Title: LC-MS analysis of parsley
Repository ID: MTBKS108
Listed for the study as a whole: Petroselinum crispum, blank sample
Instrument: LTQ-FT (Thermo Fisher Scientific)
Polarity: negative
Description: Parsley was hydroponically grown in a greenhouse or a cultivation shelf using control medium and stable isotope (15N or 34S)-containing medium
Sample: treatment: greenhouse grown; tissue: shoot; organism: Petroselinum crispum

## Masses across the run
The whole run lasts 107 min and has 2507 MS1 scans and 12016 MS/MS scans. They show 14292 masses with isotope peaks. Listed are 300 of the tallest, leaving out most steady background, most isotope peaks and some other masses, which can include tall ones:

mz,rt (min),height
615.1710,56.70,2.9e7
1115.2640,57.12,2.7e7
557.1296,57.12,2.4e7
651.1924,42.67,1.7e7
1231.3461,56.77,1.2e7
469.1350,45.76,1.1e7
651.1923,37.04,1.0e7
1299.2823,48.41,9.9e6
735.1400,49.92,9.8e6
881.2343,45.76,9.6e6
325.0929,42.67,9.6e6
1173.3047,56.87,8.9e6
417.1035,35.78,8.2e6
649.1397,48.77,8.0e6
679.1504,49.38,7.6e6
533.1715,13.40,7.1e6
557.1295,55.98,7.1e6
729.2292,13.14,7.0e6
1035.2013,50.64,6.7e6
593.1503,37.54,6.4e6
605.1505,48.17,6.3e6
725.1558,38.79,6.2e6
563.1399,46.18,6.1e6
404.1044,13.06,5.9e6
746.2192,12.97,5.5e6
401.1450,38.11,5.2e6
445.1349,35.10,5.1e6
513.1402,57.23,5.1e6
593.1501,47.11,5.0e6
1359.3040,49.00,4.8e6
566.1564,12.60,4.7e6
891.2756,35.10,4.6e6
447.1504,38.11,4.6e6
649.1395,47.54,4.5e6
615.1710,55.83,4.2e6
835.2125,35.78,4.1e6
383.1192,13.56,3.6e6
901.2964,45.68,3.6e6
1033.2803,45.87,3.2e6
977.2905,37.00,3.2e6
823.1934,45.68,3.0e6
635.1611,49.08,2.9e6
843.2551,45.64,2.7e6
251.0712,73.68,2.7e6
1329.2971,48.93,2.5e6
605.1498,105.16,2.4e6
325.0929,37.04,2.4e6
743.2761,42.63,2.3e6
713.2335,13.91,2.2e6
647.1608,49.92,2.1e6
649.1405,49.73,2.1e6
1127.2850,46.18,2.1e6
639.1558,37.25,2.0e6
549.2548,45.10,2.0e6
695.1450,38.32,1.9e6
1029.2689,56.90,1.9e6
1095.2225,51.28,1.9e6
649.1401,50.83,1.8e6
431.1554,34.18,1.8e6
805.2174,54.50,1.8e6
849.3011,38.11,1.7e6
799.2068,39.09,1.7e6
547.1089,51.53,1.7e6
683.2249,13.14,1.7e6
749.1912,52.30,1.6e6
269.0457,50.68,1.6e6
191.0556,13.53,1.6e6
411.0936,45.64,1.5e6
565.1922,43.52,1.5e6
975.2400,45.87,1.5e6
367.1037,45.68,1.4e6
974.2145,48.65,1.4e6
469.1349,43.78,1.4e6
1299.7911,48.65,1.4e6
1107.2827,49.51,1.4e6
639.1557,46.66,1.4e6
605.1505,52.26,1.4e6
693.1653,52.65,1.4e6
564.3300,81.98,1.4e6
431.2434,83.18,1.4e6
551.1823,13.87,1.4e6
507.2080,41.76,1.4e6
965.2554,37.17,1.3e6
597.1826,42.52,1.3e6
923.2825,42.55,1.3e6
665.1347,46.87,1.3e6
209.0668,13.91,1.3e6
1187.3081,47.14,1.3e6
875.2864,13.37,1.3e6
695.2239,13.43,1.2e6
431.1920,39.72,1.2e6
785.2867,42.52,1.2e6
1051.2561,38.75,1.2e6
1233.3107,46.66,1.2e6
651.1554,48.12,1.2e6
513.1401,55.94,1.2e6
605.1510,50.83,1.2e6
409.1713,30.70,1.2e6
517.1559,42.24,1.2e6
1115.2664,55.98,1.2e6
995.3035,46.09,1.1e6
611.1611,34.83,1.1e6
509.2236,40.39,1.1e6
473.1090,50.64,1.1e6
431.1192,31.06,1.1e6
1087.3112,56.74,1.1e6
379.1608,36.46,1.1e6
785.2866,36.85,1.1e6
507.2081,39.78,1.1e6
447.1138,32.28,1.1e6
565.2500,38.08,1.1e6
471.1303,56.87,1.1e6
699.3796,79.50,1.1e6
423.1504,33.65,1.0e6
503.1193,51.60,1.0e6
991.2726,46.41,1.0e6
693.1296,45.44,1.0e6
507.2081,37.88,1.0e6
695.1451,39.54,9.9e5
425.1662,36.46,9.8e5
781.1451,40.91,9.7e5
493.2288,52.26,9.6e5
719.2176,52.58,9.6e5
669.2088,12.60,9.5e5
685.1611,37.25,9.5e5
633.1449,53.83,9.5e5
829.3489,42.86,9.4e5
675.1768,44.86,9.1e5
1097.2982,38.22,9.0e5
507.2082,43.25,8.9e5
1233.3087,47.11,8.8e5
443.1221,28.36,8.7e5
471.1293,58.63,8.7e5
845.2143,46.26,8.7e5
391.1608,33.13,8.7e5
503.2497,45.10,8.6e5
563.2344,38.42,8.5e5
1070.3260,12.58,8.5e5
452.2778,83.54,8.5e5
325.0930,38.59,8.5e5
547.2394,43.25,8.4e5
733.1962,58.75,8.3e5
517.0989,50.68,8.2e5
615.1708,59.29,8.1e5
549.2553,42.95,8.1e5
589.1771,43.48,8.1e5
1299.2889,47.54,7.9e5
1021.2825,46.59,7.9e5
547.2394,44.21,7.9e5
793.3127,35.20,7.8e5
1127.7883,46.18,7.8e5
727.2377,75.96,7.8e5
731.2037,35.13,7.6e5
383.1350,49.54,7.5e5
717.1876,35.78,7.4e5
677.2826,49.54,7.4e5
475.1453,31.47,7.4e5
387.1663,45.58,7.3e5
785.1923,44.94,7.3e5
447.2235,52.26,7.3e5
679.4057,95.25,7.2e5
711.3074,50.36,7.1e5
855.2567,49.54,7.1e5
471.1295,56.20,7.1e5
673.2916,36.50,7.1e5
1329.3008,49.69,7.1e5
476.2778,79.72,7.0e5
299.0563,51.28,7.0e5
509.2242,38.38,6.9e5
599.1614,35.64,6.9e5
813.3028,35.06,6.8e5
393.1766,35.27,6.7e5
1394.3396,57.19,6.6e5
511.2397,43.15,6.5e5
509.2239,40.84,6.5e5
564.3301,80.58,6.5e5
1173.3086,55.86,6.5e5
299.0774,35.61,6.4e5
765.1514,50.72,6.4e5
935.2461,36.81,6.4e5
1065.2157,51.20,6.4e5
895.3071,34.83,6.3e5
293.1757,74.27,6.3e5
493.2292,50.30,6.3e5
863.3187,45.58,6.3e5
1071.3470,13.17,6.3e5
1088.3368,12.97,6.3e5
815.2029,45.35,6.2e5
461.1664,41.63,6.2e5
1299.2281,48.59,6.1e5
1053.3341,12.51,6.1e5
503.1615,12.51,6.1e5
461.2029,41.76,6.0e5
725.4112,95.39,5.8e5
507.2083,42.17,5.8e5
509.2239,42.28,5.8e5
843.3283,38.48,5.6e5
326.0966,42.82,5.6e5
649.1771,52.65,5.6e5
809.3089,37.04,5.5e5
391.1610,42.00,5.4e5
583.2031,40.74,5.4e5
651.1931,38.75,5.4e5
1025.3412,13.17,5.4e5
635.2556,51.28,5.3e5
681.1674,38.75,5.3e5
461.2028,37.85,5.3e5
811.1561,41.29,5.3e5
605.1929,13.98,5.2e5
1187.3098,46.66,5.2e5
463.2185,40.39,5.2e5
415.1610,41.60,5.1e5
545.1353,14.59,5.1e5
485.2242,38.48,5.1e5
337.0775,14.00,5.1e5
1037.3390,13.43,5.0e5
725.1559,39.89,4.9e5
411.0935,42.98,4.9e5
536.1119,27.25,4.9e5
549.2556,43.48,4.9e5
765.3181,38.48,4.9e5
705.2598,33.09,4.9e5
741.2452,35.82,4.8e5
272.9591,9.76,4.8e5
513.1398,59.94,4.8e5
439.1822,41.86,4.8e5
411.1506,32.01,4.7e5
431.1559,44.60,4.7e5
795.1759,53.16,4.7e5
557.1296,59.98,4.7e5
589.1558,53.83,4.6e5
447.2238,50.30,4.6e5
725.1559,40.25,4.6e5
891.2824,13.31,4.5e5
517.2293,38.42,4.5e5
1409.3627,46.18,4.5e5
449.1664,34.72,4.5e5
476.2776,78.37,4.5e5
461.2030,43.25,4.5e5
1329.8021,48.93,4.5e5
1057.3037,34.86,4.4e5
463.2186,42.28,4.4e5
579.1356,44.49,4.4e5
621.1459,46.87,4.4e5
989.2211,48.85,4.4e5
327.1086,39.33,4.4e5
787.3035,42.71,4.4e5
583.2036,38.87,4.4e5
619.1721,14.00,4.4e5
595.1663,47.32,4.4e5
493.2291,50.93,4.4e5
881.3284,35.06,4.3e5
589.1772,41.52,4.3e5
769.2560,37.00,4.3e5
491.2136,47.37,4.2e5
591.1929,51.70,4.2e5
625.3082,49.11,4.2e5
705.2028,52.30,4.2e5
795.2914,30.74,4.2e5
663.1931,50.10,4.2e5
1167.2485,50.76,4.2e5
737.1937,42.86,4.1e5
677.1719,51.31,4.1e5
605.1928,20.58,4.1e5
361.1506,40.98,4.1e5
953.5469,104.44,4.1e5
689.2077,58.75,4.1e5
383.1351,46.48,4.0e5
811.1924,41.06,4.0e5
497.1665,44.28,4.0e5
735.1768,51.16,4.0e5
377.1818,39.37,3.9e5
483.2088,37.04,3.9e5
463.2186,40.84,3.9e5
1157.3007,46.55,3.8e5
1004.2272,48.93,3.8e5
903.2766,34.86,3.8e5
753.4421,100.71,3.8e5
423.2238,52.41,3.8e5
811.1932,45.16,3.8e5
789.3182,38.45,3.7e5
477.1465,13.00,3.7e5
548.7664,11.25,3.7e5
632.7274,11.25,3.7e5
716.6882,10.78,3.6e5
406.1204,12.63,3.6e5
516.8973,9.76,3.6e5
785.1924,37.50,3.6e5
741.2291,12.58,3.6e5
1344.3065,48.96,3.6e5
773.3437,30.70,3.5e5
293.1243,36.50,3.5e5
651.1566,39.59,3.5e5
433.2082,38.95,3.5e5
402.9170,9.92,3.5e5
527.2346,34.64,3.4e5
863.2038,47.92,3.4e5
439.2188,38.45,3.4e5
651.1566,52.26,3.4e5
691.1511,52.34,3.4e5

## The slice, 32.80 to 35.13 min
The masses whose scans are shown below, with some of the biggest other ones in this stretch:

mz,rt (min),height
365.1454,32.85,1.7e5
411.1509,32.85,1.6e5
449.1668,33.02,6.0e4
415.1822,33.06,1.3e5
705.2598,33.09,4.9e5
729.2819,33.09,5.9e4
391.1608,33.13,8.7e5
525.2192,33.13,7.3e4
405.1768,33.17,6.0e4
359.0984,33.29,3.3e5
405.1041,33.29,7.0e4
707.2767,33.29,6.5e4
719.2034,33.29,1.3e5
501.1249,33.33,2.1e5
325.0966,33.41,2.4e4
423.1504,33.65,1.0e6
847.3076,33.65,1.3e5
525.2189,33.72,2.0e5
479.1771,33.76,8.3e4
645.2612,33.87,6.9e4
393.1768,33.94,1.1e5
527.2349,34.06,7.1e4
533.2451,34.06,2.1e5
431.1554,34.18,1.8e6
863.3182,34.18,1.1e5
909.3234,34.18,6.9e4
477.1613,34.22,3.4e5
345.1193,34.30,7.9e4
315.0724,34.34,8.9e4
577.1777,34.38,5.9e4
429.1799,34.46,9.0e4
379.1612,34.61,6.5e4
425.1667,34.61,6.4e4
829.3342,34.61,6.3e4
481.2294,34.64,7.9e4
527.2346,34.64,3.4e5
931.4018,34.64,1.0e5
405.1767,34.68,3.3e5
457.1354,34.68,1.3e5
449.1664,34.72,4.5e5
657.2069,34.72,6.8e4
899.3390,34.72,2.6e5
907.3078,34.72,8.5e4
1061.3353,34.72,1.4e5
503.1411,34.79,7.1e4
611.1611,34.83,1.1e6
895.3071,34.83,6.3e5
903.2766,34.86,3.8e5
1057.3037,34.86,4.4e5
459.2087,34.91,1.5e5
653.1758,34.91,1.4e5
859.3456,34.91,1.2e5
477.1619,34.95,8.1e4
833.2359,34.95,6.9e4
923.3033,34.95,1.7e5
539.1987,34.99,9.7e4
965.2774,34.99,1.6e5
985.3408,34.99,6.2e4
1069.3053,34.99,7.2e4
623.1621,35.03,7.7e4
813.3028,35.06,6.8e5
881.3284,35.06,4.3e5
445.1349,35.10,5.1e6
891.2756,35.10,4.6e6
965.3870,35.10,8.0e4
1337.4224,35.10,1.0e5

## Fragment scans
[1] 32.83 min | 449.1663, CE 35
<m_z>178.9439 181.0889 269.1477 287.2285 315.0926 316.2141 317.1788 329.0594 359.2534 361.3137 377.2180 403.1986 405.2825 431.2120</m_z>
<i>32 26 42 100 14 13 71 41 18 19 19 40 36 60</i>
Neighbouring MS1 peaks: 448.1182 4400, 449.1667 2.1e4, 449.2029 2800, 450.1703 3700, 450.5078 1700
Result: Tentative composition C19H29O12-. This scan alone may not settle the call. Much of the strong signal is not assigned to this ion.

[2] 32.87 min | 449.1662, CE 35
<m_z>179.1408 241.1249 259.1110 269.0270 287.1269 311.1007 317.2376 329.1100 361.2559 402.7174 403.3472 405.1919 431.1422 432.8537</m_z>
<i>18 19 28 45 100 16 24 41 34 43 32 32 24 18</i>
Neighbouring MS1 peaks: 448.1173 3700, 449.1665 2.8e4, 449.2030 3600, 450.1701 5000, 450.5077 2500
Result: Tentative composition C19H29O12-. This scan alone may not settle the call. Much of the strong signal is not assigned to this ion.

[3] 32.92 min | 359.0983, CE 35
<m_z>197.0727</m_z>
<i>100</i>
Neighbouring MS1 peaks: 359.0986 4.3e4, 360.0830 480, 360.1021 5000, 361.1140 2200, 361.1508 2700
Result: The ion is C15H19O10-. This scan alone may not settle the call. Much of the strong signal is not assigned to this ion.

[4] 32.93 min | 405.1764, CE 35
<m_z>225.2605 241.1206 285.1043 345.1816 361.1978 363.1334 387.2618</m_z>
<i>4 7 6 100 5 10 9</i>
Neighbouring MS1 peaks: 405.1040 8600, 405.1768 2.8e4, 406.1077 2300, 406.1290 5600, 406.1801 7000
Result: Tentative composition C18H29O10-. This scan alone may not settle the call. Much of the strong signal is not assigned to this ion.

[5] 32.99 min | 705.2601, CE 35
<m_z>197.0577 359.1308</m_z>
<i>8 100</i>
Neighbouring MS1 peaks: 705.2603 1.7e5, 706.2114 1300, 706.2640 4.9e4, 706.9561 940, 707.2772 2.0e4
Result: Tentative composition C31H45O18-. This scan alone may not settle the call.

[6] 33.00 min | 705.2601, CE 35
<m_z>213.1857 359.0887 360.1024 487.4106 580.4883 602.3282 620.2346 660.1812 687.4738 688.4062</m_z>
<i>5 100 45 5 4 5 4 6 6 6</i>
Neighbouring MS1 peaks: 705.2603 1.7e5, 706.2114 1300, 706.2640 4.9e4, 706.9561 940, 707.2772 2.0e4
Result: Tentative composition C31H45O18-. This scan alone may not settle the call.

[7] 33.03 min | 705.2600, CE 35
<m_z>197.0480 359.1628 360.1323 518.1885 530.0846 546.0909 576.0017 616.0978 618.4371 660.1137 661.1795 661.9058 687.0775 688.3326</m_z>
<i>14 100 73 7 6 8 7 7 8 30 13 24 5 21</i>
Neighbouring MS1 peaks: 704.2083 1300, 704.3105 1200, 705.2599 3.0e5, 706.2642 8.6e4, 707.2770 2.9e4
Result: Tentative composition C31H45O18-. This scan alone may not settle the call. Much of the strong signal is not assigned to this ion.

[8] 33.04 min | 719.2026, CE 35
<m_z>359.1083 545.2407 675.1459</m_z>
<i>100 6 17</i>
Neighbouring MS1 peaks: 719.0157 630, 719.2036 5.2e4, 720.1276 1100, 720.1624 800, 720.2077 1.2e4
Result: Unknown.

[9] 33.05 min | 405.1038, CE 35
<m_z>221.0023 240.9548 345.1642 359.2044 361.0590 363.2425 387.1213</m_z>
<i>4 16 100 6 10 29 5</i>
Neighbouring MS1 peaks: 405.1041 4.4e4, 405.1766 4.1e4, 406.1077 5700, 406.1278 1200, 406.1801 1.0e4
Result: Tentative composition C16H21O12-. Another ion of the same compound would help confirm this. Much of the strong signal is not assigned to this ion.

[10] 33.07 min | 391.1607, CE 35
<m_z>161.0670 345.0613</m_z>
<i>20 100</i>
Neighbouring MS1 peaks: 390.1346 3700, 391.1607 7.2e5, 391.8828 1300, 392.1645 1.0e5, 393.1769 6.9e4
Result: The ion is C17H27O10-. This scan alone may not settle the call. Much of the strong signal is not assigned to this ion.

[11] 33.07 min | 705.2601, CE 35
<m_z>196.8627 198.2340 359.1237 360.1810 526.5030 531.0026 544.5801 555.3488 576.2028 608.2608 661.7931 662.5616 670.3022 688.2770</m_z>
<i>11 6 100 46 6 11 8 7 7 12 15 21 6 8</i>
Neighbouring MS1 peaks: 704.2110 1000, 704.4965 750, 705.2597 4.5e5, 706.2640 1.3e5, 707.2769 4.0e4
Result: Tentative composition C31H45O18-. This scan alone may not settle the call. Much of the strong signal is not assigned to this ion.

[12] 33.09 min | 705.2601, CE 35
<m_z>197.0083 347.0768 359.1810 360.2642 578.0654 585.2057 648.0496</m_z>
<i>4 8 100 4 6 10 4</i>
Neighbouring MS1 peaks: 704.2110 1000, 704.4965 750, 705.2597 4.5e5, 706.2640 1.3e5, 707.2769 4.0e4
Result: Tentative composition C31H45O18-. This scan alone may not settle the call. (p = 0.71).
Peaks: 197.0083: C8H5O6-; 347.0768: C17H15O8-; 359.1810: C28H23-; 585.2057: C23H37O17-

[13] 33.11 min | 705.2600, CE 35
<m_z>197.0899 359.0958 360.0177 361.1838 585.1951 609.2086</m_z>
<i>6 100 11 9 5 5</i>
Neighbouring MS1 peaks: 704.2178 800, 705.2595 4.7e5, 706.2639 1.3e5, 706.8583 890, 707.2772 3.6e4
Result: Tentative composition C31H45O18-. This scan alone may not settle the call.

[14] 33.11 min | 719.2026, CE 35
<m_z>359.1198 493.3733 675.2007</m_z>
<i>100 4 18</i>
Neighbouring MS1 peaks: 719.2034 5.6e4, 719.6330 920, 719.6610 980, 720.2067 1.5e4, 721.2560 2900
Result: Tentative formulas, best first: C44H32FN2O5S- 0.10.

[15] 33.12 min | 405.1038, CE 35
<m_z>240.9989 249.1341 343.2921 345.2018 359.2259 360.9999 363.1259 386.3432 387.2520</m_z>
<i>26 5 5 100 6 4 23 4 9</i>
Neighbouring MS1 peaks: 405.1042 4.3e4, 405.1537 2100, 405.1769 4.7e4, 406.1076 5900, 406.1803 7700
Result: Tentative composition C16H21O12-. Another ion of the same compound would help confirm this. Much of the strong signal is not assigned to this ion. The spectrum may be mixed.

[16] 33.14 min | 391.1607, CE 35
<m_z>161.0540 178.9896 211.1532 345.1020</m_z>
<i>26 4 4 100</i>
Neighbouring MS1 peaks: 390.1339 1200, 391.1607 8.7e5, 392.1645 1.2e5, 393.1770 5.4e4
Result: The ion is C17H27O10-. This scan alone may not settle the call. Much of the strong signal is not assigned to this ion.

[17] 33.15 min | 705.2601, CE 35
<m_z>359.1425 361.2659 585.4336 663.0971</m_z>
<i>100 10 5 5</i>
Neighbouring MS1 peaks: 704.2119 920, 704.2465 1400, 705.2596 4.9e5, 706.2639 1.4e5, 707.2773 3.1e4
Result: Tentative composition C31H45O18-. This scan alone may not settle the call.

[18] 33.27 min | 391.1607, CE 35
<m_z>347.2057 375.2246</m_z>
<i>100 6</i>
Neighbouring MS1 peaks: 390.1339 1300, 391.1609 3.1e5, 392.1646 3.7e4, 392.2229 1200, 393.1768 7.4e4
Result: The ion is C17H27O10-. This scan alone may not settle the call. Much of the strong signal is not assigned to this ion.

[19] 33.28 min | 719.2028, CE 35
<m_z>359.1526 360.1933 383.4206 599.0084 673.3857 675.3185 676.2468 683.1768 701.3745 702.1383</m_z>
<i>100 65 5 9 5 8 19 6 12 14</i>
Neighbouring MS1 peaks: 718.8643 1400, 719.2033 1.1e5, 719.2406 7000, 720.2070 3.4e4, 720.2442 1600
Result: Tentative composition C30H39O20-. This scan alone may not settle the call.

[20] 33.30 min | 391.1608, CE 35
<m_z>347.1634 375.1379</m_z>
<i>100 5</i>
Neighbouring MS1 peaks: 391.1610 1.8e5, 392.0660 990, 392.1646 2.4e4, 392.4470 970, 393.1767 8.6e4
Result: The ion is C17H27O10-. This scan alone may not settle the call. Much of the strong signal is not assigned to this ion.

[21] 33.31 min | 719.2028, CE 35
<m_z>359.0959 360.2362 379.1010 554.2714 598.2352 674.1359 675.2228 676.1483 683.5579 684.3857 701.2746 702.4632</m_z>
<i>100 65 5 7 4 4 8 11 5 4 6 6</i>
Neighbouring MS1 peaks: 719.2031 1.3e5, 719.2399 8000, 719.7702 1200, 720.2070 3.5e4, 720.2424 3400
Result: Tentative composition C30H39O20-. This scan alone may not settle the call.

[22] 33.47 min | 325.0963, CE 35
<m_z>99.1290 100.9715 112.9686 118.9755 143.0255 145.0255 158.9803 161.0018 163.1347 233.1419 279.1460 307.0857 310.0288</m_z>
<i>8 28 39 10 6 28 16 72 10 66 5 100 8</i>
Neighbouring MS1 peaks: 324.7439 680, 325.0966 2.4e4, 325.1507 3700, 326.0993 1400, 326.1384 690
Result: Losses from the precursor: H2O to 307.0857.

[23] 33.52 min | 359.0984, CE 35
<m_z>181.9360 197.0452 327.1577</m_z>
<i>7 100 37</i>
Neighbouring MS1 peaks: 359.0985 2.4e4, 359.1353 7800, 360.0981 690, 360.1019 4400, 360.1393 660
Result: Tentative composition C15H19O10-. (p = 0.55).
Peaks: 197.0452: C9H9O5-

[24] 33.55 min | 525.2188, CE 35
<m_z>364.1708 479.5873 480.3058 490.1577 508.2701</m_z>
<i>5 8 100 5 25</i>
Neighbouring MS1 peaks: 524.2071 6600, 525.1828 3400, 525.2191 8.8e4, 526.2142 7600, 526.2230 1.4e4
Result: Tentative composition C22H37O14-. This scan alone may not settle the call. Much of the strong signal is not assigned to this ion.

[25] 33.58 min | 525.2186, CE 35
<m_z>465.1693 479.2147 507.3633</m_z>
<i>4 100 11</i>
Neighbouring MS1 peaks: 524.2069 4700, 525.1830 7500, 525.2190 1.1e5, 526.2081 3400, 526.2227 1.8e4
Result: Tentative composition C22H37O14-. This scan alone may not settle the call. (p = 0.83).
Peaks: 479.2147: C21H35O12-

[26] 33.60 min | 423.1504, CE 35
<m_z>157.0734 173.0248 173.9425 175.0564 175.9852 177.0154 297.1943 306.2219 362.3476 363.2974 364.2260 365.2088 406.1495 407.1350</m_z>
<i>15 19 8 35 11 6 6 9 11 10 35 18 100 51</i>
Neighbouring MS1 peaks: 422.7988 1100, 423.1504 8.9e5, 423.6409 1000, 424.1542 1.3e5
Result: Tentative composition C17H27O12-.

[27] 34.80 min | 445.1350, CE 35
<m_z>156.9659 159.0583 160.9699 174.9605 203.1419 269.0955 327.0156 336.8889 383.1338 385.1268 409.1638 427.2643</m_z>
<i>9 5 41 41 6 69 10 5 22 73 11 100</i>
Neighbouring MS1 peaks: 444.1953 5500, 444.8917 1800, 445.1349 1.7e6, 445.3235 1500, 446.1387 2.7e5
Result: Tentative composition C19H25O12-. This scan alone may not settle the call. Much of the strong signal is not assigned to this ion.

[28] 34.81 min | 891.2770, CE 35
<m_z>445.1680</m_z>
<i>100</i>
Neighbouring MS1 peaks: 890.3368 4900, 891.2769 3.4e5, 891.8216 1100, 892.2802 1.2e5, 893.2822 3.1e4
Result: Tentative composition C38H51O24-. This scan alone may not settle the call.

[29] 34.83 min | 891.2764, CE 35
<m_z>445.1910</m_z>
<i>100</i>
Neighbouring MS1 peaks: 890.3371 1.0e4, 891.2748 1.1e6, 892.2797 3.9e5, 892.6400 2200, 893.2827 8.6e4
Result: Tentative composition C38H51O24-. This scan alone may not settle the call. (p = 0.84).
Peaks: 445.1910: C17H33O13-

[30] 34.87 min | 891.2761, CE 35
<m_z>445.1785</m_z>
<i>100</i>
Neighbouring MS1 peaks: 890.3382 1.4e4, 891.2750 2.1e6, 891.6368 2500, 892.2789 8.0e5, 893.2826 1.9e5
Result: Tentative composition C38H51O24-. This scan alone may not settle the call.

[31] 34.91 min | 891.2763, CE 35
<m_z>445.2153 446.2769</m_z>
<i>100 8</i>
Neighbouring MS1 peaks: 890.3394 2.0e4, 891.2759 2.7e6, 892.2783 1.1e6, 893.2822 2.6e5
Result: Tentative composition C38H51O24-. This scan alone may not settle the call.

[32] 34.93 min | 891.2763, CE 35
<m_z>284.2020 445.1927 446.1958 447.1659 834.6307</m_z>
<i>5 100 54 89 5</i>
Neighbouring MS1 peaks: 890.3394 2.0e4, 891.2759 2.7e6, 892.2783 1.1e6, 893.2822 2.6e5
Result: Tentative composition C38H51O24-. (p = 0.68).
Peaks: 445.1927: C17H33O13-; 446.1958: C24H30O8-•; 447.1659: C23H27O9-

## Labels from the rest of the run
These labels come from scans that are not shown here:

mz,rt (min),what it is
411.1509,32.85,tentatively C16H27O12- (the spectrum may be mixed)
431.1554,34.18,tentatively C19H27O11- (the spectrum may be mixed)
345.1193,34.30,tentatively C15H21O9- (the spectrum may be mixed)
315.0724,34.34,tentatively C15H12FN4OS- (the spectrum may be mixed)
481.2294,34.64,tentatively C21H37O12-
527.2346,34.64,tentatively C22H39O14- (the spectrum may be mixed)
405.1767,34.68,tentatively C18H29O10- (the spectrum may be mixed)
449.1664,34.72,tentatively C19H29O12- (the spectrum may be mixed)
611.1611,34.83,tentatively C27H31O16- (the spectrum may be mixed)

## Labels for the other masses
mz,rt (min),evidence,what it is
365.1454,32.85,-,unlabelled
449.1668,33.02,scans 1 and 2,tentatively C19H29O12- (the spectrum may be mixed)
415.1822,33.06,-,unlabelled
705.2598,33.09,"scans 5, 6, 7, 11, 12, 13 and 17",tentatively C31H45O18-
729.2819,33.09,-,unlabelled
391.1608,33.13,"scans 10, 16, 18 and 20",probably C17H27O10- (the spectrum may be mixed)
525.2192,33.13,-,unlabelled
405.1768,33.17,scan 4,tentatively C18H29O10- (the spectrum may be mixed)
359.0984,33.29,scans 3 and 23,probably C15H19O10- (the spectrum may be mixed)
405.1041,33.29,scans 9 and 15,tentatively C16H21O12- (the spectrum may be mixed)
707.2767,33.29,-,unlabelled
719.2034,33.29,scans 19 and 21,tentatively C30H39O20-
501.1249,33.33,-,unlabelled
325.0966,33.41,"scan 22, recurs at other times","unlabelled (perhaps background, or a peak's tail)"
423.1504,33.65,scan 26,tentatively C17H27O12-
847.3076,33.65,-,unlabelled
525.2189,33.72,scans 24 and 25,tentatively C22H37O14- (the spectrum may be mixed)
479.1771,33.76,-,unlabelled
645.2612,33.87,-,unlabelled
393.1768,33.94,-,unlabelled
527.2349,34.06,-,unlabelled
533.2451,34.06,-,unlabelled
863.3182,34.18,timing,probably [2M-H]- of the molecule that gives 431.1554 (tentatively C19H28O11)
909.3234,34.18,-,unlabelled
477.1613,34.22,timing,probably [M+HCOO]- of the molecule that gives 431.1554 (tentatively C19H28O11)
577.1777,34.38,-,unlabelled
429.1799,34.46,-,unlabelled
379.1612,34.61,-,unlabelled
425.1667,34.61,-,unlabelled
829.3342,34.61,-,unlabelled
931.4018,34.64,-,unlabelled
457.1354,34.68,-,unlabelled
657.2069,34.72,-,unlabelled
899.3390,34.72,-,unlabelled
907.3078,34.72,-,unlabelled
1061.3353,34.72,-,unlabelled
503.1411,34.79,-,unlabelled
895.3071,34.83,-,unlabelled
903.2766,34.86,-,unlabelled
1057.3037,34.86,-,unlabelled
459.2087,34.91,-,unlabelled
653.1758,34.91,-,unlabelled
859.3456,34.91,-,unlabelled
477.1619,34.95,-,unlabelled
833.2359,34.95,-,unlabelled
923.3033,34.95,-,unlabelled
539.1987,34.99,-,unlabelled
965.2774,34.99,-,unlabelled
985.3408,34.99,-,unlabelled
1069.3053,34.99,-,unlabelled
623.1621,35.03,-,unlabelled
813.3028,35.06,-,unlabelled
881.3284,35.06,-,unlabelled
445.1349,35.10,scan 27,tentatively C19H25O12- (the spectrum may be mixed)
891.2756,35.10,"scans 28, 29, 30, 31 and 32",tentatively C38H51O24-
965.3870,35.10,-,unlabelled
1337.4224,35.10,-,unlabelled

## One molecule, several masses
- At 34.18 min, 3 masses probably come from one molecule, C19H28O11: 431.1554 [M-H]-, 477.1613 [M+HCOO]- and 863.3182 [2M-H]-.